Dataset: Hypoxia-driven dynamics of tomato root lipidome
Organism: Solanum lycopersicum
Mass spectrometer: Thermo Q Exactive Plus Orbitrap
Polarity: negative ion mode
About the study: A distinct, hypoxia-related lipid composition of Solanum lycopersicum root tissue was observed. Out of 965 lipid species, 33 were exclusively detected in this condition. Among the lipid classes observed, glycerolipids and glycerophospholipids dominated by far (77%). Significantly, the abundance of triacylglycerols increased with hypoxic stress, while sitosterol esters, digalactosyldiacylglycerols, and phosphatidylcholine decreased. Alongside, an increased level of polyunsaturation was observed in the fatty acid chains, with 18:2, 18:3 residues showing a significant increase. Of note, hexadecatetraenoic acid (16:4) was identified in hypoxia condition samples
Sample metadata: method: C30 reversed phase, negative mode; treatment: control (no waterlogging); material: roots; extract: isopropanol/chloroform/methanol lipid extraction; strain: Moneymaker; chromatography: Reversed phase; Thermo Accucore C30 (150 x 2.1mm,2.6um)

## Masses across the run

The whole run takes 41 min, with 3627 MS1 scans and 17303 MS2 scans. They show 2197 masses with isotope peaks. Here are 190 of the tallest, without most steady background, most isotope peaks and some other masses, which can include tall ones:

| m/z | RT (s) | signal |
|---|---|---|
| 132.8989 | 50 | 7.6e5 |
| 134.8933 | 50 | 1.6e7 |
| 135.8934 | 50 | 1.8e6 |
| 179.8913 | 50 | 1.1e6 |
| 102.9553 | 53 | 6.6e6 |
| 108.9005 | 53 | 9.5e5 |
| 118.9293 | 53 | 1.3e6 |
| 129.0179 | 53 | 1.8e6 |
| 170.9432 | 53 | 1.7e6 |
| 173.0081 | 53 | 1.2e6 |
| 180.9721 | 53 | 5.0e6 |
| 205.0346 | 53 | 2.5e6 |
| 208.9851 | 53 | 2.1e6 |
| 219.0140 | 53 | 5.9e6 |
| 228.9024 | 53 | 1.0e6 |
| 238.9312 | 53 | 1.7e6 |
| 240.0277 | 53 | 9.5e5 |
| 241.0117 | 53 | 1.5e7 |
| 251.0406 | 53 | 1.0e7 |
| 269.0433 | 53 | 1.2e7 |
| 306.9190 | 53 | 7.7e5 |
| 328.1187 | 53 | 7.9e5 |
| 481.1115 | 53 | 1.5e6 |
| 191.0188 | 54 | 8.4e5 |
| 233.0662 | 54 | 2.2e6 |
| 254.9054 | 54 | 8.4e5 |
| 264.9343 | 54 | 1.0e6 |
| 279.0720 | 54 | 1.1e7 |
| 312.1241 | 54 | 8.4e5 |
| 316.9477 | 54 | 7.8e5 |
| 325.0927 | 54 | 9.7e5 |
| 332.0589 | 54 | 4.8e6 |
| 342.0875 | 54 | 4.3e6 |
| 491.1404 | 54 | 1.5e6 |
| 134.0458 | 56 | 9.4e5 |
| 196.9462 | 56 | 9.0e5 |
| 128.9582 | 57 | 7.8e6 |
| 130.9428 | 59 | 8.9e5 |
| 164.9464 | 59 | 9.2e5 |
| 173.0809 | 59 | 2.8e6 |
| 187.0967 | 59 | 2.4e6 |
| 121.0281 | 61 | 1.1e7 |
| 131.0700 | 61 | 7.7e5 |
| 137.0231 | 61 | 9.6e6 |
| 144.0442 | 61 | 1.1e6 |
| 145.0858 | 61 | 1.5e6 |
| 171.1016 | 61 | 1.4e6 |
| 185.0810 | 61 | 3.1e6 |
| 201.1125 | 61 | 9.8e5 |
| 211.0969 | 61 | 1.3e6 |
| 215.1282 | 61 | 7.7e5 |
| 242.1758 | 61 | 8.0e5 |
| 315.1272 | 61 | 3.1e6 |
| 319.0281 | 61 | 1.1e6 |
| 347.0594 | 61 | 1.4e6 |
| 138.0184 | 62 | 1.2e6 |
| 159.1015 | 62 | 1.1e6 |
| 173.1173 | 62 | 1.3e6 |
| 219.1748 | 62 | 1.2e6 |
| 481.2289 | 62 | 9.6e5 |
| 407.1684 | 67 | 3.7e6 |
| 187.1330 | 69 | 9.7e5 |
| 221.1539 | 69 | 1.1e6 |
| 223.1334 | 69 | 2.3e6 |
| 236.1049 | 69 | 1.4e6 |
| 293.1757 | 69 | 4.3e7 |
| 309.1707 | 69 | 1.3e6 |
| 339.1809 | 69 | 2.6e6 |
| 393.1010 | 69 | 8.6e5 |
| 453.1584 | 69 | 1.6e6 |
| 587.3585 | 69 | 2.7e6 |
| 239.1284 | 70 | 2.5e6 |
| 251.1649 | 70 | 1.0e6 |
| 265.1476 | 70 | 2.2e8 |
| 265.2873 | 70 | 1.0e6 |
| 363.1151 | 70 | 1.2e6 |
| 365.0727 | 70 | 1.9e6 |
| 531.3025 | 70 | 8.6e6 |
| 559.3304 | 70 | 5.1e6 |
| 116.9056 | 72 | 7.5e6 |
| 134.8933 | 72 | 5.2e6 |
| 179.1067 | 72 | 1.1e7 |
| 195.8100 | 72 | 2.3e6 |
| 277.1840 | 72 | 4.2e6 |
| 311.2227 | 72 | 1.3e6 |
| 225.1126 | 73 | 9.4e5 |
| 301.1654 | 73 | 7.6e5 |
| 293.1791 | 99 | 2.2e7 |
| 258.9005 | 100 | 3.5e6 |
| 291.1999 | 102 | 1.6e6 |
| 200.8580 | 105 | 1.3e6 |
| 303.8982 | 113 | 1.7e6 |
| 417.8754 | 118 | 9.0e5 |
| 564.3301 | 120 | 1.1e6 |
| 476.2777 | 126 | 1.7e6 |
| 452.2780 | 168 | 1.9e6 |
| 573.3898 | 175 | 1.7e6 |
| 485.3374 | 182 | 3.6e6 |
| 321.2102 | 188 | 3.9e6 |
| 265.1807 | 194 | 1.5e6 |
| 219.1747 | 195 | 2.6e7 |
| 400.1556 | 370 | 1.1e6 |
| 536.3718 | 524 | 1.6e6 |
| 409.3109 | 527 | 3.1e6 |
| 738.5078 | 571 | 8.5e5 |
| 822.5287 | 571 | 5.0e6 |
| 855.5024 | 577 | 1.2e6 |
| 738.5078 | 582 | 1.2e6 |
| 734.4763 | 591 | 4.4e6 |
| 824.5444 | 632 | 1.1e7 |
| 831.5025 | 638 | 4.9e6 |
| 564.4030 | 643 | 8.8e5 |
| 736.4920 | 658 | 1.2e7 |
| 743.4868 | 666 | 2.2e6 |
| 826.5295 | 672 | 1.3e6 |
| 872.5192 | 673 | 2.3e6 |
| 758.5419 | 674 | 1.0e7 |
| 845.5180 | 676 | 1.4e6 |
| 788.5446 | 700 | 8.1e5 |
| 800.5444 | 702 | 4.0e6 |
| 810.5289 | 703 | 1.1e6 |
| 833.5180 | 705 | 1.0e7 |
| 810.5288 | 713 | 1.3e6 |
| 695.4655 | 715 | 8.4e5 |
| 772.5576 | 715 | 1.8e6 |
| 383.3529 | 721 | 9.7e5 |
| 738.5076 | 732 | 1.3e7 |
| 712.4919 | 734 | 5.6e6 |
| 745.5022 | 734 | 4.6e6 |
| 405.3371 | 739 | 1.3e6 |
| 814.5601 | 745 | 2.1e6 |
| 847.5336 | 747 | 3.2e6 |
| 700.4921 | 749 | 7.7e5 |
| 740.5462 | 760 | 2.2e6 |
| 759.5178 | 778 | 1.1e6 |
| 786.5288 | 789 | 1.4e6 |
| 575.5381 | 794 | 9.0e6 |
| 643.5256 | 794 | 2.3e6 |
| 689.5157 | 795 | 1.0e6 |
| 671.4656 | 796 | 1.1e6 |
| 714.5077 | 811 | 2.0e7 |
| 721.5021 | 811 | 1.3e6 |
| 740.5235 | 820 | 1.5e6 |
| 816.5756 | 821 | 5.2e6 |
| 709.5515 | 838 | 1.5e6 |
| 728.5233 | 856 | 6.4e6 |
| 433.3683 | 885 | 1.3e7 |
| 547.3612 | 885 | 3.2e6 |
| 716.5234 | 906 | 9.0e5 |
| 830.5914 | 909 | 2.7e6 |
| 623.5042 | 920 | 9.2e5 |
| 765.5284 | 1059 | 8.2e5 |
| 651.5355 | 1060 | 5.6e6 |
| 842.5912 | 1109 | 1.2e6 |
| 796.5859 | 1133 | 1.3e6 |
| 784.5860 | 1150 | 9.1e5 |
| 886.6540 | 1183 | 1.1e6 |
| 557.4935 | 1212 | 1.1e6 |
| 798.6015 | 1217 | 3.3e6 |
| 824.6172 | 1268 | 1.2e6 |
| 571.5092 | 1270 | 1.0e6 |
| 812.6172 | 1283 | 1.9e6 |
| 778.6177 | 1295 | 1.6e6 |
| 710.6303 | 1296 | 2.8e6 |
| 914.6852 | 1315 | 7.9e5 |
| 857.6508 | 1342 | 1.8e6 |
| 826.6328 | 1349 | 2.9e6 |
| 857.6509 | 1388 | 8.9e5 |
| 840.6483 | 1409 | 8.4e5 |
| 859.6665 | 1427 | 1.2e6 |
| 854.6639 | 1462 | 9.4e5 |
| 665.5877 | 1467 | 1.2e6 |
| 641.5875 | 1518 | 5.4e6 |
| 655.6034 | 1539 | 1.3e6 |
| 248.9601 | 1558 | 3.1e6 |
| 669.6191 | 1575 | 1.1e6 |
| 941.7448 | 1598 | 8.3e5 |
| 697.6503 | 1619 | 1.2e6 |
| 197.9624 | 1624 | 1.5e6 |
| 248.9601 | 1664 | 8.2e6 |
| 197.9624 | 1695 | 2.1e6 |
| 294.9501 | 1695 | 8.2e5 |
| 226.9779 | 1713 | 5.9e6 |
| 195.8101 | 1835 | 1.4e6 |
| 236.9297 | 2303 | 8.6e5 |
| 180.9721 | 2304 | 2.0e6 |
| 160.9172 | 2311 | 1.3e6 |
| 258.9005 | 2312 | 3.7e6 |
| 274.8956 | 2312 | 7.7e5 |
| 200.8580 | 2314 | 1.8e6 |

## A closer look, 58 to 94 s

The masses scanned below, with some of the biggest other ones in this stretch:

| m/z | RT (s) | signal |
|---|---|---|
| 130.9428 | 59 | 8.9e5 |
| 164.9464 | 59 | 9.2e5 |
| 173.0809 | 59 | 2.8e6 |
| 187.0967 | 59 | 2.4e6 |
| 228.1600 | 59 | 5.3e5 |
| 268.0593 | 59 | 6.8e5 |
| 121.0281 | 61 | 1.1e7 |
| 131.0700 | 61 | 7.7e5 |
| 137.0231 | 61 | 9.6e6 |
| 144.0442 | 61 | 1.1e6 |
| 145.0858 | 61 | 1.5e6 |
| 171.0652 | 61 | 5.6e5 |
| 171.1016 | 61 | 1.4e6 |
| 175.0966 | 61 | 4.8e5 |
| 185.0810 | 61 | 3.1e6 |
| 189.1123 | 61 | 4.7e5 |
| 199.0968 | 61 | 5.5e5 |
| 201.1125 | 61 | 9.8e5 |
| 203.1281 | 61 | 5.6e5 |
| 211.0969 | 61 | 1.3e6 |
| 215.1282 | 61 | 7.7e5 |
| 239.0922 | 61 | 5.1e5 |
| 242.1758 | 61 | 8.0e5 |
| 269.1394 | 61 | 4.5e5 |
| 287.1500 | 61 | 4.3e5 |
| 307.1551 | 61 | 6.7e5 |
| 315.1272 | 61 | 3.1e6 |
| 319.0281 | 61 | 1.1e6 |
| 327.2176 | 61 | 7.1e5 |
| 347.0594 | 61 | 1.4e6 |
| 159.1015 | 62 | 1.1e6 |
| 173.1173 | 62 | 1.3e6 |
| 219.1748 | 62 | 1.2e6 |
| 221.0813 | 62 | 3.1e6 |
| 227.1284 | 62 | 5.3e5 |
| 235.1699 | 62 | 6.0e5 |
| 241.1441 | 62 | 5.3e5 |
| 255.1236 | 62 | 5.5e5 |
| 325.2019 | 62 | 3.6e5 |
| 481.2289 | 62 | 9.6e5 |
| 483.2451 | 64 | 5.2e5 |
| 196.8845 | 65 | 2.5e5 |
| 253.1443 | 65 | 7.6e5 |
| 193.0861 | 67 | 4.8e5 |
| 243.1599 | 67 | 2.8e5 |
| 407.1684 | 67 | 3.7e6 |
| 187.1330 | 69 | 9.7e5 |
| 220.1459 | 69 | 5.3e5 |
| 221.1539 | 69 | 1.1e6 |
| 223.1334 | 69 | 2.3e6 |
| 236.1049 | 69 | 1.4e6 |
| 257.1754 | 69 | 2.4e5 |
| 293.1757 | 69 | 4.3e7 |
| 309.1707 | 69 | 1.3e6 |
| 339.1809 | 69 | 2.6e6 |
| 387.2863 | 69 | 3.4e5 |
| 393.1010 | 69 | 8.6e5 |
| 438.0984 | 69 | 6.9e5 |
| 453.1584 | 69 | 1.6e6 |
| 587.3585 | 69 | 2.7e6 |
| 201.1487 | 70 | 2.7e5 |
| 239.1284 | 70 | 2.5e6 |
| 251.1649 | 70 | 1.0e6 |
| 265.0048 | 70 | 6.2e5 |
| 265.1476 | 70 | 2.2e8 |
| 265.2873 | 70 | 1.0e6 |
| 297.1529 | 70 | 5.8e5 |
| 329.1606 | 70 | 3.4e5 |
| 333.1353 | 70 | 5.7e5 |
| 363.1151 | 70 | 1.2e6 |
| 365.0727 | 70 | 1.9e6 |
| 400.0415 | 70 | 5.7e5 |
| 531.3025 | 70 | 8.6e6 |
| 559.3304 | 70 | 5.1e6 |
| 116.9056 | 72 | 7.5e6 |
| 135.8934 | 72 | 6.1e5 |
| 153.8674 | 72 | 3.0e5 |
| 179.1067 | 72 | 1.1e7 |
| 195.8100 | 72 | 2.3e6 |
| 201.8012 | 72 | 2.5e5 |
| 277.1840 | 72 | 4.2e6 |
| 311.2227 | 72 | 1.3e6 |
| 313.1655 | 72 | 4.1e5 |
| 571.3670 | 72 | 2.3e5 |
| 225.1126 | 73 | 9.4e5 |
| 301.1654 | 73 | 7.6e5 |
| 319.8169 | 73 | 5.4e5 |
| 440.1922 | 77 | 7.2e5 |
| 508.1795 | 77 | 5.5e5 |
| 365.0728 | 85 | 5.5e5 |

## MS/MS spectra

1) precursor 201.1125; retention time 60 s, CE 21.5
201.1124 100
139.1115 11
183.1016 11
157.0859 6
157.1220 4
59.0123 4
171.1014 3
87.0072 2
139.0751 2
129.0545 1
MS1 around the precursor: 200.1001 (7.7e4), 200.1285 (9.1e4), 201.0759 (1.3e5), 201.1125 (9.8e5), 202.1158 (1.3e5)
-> Likely formula C10H18O4 ([M-H]-, ion C10H17O4-).

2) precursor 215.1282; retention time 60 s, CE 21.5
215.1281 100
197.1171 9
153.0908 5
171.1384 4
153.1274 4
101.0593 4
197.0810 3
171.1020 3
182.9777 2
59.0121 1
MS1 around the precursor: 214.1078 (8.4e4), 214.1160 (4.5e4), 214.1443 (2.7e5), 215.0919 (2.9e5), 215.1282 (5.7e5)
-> Likely formula C11H20O4 ([M-H]-, ion C11H19O4-).
Peak assignments:
- 215.1281 = precursor
- 197.1171 = C11H17O3- (H2O lost)
- 171.1384 = C10H19O2- (CO2 lost)
- 171.1020 = C9H15O3- (C2H4O lost)
- 153.1274 = C10H17O- (CH2O3 lost)

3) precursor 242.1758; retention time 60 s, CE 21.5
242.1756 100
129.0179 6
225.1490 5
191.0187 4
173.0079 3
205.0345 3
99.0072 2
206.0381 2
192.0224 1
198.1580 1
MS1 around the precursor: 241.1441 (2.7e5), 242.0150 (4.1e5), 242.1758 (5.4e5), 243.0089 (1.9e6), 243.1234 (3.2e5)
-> Best ion formula, uncertain: C13H24NO3-. This scan alone may not settle the call. The spectrum may be mixed.

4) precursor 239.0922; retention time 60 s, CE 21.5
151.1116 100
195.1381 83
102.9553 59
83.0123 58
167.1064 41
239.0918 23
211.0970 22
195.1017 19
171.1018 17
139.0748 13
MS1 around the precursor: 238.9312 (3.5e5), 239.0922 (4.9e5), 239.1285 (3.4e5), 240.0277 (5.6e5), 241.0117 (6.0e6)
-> Best ion formula, uncertain: C12H15O5-. The spectrum may be mixed.

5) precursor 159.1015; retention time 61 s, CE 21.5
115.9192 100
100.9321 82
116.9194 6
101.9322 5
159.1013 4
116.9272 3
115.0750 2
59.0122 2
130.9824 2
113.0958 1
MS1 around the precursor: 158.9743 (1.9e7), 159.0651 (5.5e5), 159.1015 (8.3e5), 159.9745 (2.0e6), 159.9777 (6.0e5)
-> Likely inorganic or metal-containing ion. The spectrum may be mixed.

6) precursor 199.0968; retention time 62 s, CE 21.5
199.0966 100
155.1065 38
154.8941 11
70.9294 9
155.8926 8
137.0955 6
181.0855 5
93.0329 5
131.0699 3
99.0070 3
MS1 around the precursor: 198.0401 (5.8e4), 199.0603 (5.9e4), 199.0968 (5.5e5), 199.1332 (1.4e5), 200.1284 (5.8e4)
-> Best ion formula, uncertain: C10H15O4-. This scan alone may not settle the call.

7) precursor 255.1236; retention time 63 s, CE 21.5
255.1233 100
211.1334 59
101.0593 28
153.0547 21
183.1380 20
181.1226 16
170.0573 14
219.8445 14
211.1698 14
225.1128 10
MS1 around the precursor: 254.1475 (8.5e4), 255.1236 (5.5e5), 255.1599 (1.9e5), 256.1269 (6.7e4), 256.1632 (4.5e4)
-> Best ion formula, uncertain: C13H19O5-. Another ion of the same compound would help confirm this.
Peak assignments:
- 255.1233 = precursor
- 225.1128 = C12H17O4- (CH2O lost)
- 211.1334 = C12H19O3- (CO2 lost)
- 183.1380 = C11H19O2- (C2O3 lost)
- 181.1226 = C11H17O2- (C2H2O3 lost)
- 170.0573 = C8H10O4-•
- 153.0547 = C8H9O3-

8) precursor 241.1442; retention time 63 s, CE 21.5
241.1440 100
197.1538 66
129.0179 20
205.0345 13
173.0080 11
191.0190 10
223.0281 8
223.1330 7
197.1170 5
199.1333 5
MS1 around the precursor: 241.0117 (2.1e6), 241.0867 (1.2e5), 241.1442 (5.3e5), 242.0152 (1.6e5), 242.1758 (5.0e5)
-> Likely formula C13H22O4 ([M-H]-, ion C13H21O4-). The spectrum may be mixed.
Peak assignments:
- 241.1440 = precursor
- 223.1330 = C13H19O3- (H2O lost)
- 199.1333 = C11H19O3- (C2H2O lost)
- 197.1538 = C12H21O2- (CO2 lost)

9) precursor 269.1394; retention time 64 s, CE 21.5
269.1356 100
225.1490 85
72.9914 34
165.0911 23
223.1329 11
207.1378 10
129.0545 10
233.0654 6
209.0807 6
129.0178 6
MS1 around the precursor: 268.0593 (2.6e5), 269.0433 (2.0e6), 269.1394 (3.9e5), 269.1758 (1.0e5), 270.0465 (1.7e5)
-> Neutral losses: CO2 to 225.1490. The spectrum may be mixed.

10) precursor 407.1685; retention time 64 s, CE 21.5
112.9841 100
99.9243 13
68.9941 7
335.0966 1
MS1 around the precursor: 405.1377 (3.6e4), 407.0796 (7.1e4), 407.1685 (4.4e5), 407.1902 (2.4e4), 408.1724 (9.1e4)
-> The ion is C19H26F3O6-. Another ion of the same compound would help confirm this.

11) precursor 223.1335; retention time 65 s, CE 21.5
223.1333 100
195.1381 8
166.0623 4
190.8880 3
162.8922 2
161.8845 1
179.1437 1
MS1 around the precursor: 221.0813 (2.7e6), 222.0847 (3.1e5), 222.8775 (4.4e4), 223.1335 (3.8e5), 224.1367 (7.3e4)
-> The ion is C13H19O3-. This scan alone may not settle the call.

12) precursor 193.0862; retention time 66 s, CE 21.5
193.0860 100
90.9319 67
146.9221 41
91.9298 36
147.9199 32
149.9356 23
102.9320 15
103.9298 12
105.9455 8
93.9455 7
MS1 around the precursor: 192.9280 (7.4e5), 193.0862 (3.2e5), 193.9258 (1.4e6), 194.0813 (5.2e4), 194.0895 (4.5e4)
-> Likely inorganic or metal-containing ion. The spectrum may be mixed.

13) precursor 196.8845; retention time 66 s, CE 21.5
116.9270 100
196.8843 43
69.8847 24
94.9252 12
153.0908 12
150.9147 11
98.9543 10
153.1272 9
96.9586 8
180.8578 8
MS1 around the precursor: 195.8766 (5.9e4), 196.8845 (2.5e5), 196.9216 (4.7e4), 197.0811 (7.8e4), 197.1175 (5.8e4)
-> Likely inorganic or metal-containing ion. The spectrum may be mixed.

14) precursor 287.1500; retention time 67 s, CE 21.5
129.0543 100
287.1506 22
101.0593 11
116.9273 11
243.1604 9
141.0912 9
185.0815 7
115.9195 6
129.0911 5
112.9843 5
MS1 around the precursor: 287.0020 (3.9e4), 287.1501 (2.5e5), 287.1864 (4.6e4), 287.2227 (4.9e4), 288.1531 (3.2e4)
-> Comes out with scan 8, and together they fit one molecule, C13H22O4, as [M-H]- there and [M+HCOO]- here. The ion is then C14H23O6-.

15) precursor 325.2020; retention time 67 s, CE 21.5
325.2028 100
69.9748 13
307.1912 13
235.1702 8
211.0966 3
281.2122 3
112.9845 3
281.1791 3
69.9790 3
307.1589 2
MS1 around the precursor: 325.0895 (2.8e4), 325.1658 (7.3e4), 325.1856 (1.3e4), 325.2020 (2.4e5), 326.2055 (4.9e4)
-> The ion is C18H29O5-.

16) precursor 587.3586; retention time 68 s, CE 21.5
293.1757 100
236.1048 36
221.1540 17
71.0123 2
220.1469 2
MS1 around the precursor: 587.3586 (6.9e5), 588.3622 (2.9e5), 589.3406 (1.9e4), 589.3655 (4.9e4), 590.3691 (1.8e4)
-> Best ion formula, uncertain: C34H51O8-.
Peak assignments:
- 293.1757 = C17H25O4-
- 236.1048 = C13H16O4-•
- 221.1540 = C14H21O2-

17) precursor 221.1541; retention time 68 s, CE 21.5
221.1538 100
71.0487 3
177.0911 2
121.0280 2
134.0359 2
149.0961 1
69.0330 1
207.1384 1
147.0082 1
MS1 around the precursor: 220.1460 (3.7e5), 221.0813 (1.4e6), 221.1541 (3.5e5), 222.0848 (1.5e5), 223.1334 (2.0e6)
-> Comes out with scan 16, which has this ion among its fragments, so it may be a piece broken off in the ion source. Going by this scan only: Best ion formula, uncertain: C14H21O2-. This scan alone may not settle the call. The spectrum may be mixed.

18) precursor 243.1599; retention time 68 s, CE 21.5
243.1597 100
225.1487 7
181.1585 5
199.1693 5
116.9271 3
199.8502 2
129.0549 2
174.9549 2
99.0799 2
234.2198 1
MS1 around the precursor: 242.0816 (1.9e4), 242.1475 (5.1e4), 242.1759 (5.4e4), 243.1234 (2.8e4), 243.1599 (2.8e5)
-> Likely formula C13H24O4 ([M-H]-, ion C13H23O4-).

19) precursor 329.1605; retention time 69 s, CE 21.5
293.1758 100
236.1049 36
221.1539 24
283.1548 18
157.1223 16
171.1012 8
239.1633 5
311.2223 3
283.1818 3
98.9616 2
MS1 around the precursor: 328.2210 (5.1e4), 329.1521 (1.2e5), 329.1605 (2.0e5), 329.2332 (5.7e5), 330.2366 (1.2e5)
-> The ion is C16H25O7-. This scan alone may not settle the call. The spectrum may be mixed.

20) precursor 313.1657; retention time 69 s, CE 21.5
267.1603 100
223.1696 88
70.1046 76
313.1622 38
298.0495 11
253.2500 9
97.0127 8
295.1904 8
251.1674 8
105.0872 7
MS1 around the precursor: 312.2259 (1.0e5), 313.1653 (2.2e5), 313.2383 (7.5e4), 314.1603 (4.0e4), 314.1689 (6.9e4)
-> Best ion formula, uncertain: C16H25O6-.
Peak assignments:
- 313.1622 = precursor
- 267.1603 = C15H23O4- (CH2O2 lost)
- 223.1696 = C14H23O2- (C2H2O4 lost)

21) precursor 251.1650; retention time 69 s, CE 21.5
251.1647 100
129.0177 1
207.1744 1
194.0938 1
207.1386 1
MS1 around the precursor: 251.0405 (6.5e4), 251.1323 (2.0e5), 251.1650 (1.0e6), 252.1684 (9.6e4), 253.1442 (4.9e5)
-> The ion is C15H23O3-.
Peak assignments:
- 251.1647 = precursor
- 207.1744 = C14H23O- (CO2 lost)
- 207.1386 = C13H19O2- (C2H4O lost)
- 194.0938 = C11H14O3-•

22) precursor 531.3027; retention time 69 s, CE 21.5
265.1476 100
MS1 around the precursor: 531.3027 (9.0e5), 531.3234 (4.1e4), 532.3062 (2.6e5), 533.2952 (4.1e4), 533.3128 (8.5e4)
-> Best ion formula, uncertain: C24H51O8S2-. Class: Organic sulfuric acids and derivatives. Another ion of the same compound would help confirm this.
Peak assignments:
- 265.1476 = C12H25O4S-

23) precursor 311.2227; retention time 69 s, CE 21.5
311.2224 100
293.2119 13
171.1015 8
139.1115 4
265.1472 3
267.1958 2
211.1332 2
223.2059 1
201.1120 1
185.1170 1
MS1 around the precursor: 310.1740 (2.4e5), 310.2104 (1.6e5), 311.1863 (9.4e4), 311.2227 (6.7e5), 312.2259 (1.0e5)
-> The ion is C18H31O4-. This scan alone may not settle the call.
Peak assignments:
- 311.2224 = precursor
- 293.2119 = C18H29O3- (H2O lost)
- 267.1958 = C16H27O3- (C2H4O lost)
- 223.2059 = C15H27O- (C3H4O3 lost)
- 211.1332 = C12H19O3-
- 171.1015 = C9H15O3-

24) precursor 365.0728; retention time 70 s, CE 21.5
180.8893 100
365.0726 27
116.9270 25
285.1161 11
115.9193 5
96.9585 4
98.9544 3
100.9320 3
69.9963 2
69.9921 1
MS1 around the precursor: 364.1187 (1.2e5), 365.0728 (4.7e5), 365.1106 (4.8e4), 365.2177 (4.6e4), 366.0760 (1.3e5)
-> Likely inorganic or metal-containing ion.

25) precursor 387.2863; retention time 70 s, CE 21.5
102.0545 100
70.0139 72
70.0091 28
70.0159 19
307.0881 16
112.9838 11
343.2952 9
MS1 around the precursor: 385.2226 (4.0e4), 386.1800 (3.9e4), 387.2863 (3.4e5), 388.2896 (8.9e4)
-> Best ion formula, uncertain: C20H39N2O5-. This scan alone may not settle the call. Much of the strong signal is not assigned to this ion.

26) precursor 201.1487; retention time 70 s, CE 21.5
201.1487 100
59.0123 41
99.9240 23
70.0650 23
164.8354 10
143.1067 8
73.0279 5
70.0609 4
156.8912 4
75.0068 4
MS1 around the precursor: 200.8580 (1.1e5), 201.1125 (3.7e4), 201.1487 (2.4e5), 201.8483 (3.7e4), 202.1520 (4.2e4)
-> Best ion formula, uncertain: C11H21O3-.

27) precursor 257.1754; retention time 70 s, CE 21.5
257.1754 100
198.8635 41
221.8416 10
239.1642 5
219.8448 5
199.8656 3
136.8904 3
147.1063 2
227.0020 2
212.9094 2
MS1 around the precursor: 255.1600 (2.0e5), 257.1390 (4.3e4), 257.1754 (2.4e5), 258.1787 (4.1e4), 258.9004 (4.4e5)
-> Best ion formula, uncertain: C14H25O4-.

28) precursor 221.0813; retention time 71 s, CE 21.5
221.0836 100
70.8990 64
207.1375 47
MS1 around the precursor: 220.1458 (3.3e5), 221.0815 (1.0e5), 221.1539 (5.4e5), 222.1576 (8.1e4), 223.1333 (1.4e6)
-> The ion is C12H13O4-. This scan alone may not settle the call. The spectrum may be mixed.

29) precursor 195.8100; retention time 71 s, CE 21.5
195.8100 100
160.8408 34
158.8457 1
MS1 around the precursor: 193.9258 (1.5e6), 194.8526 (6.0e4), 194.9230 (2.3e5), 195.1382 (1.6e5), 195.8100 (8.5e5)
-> Likely inorganic or metal-containing ion. This scan alone may not settle the call.

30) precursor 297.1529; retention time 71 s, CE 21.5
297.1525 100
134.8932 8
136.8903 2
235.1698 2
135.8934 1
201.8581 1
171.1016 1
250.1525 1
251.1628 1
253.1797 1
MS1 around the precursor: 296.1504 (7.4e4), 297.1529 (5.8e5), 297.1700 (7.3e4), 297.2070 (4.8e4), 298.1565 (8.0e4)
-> The ion is C16H25O3S-. This scan alone may not settle the call.

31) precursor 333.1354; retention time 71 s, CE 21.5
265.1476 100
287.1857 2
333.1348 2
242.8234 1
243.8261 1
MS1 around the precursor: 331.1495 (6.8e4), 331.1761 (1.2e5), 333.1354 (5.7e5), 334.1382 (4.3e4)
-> [M-H+HCOONa]- of C12H26O4S; probably Dodecyl sulfate, CCCCCCCCCCCCOS(=O)(=O)O or a near isomer. Class: Organic sulfuric acids and derivatives. Another ion of the same compound would help confirm this.
Peak assignments:
- 333.1348 = precursor
- 265.1476 = C12H25O4S- (CHNaO2 lost)

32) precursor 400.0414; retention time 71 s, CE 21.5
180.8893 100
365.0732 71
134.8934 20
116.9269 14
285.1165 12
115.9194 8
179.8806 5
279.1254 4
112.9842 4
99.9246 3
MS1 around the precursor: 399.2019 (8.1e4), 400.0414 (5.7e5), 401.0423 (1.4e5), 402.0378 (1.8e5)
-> Likely inorganic or metal-containing ion.

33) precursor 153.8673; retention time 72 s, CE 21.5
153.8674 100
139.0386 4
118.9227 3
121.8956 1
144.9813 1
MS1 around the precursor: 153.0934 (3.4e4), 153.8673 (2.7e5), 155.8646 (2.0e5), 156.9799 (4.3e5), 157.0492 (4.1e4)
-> Likely inorganic or metal-containing ion.

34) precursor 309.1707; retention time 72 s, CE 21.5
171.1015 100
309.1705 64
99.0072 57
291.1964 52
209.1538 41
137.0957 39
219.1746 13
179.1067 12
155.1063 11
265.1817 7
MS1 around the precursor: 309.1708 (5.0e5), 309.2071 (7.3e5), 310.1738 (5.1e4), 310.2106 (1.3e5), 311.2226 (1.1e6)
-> Likely formula C17H26O5 ([M-H]-, ion C17H25O5-). This scan alone may not settle the call. The spectrum may be mixed.
Peak assignments:
- 309.1705 = precursor
- 219.1746 = C15H23O- (C2H2O4 lost)
- 209.1538 = C13H21O2-
- 179.1067 = C11H15O2-
- 171.1015 = C9H15O3-

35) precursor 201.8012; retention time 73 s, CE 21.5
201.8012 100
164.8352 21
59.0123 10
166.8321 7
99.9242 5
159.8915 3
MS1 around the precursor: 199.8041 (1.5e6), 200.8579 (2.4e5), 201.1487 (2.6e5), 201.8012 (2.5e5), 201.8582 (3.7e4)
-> Likely inorganic or metal-containing ion. The spectrum may be mixed.

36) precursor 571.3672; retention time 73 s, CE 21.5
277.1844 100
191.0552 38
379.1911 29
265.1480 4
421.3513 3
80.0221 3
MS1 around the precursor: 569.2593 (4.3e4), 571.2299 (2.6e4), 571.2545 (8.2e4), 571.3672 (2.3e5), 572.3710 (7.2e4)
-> Tentative formulas, best first: C25H56N4O6PS-, score 0.18.

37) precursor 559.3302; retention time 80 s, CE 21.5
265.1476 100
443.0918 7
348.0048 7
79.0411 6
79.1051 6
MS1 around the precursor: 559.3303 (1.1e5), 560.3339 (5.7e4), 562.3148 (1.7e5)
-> Tentative formulas, best first: C29H51O8S-, score 0.26.

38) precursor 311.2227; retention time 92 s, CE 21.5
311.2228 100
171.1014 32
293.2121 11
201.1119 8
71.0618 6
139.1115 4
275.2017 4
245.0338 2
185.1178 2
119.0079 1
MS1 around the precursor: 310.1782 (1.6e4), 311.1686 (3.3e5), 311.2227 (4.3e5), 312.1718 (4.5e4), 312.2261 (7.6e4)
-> The ion is C18H31O4-. This scan alone may not settle the call.

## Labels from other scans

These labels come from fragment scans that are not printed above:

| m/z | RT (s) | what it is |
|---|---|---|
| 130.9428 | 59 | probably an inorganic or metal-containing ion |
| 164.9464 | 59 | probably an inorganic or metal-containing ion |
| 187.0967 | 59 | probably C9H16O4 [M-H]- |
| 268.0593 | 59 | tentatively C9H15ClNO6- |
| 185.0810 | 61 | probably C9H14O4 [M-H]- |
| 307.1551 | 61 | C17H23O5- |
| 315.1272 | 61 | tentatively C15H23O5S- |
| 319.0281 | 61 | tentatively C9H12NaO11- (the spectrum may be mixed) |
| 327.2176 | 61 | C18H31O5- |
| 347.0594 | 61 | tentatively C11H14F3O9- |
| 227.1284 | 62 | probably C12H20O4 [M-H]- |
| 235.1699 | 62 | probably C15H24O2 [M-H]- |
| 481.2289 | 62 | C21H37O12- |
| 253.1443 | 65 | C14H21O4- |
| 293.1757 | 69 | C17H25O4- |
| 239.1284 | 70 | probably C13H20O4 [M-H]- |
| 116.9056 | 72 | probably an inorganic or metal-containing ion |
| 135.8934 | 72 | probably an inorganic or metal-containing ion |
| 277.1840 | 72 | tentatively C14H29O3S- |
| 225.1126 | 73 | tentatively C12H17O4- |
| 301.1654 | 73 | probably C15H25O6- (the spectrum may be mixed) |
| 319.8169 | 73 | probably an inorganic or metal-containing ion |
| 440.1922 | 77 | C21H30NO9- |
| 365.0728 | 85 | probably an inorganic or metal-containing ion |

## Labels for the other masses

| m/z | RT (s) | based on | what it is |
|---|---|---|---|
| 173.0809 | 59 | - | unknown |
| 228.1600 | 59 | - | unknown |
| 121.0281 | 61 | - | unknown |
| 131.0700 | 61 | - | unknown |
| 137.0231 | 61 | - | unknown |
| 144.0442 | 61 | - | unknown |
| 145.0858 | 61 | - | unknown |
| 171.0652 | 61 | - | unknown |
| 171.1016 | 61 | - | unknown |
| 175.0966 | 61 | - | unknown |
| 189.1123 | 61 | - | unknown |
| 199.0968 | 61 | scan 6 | tentatively C10H15O4- |
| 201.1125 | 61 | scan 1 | probably C10H18O4 [M-H]- |
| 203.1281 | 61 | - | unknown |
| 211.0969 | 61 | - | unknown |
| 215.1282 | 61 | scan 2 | probably C11H20O4 [M-H]- |
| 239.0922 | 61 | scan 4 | tentatively C12H15O5- (the spectrum may be mixed) |
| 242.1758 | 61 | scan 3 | tentatively C13H24NO3- (the spectrum may be mixed) |
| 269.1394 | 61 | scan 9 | unknown |
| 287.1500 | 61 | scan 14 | probably C14H23O6- |
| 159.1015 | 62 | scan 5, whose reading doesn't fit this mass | unknown |
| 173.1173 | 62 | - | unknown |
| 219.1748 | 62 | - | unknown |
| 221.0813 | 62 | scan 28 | probably C12H13O4- (the spectrum may be mixed) |
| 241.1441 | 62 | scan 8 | probably C13H22O4 [M-H]- (the spectrum may be mixed) |
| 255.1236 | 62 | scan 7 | tentatively C13H19O5- |
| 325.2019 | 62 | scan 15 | probably C18H29O5- |
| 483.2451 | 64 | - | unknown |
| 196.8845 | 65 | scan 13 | probably an inorganic or metal-containing ion |
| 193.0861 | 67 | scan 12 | probably an inorganic or metal-containing ion |
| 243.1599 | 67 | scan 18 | probably C13H24O4 [M-H]- |
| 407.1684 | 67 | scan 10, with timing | probably [M+CF3COO]- of the molecule that gives 293.1757 (C17H26O4) |
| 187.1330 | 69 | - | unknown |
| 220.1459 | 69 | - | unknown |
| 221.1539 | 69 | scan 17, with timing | C14H21O2-, probably an in-source fragment of the molecule that gives 587.3585 (tentatively C34H51O8-) |
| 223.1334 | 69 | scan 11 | probably C13H19O3- |
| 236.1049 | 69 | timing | probably an in-source fragment of the molecule that gives 587.3585 (tentatively C34H51O8-) |
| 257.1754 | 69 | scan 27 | tentatively C14H25O4- |
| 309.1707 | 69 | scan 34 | probably C17H26O5 [M-H]- (the spectrum may be mixed) |
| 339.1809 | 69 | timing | probably [M+HCOO]- of the molecule that gives 293.1757 (C17H26O4) |
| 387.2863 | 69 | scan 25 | tentatively C20H39N2O5- (the spectrum may be mixed) |
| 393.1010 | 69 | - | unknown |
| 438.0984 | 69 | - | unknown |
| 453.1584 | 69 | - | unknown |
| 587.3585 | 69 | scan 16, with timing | probably [2M-H]- of the molecule that gives 293.1757 (C17H26O4) |
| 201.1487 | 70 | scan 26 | tentatively C11H21O3- |
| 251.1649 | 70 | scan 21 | C15H23O3- |
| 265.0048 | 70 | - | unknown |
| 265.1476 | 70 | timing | probably [M-H]- of the molecule that gives 333.1353 (likely Dodecyl sulfate or an isomer), usually a lab contaminant |
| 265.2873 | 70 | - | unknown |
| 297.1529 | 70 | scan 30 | probably C16H25O3S- |
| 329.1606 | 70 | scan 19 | probably C16H25O7- (the spectrum may be mixed) |
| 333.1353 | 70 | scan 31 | likely Dodecyl sulfate or an isomer, C12H26O4S [M-H+HCOONa]-, usually a lab contaminant |
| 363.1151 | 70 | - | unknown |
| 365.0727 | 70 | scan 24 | probably an inorganic or metal-containing ion |
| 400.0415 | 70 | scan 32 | probably an inorganic or metal-containing ion |
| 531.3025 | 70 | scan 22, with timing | probably [2M-H]- of the molecule that gives 333.1353 (likely Dodecyl sulfate or an isomer), usually a lab contaminant |
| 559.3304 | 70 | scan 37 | unknown |
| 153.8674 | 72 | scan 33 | probably an inorganic or metal-containing ion |
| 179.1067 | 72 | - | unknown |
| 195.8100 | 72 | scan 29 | probably an inorganic or metal-containing ion |
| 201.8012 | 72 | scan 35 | probably an inorganic or metal-containing ion |
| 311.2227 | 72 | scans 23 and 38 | probably C18H31O4- |
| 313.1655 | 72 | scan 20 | tentatively C16H25O6- |
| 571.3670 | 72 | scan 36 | unknown |
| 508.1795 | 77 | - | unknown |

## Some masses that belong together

- At 69 s, 4 masses probably come from one molecule, C17H26O4: 293.1757 [M-H]-, 339.1809 [M+HCOO]-, 407.1684 [M+CF3COO]- and 587.3585 [2M-H]-.
- At 70 s, 3 masses probably come from one molecule, likely Dodecyl sulfate or an isomer (C12H26O4S), usually a lab contaminant: 333.1353 [M-H+HCOONa]-, 265.1476 [M-H]- and 531.3025 [2M-H]-.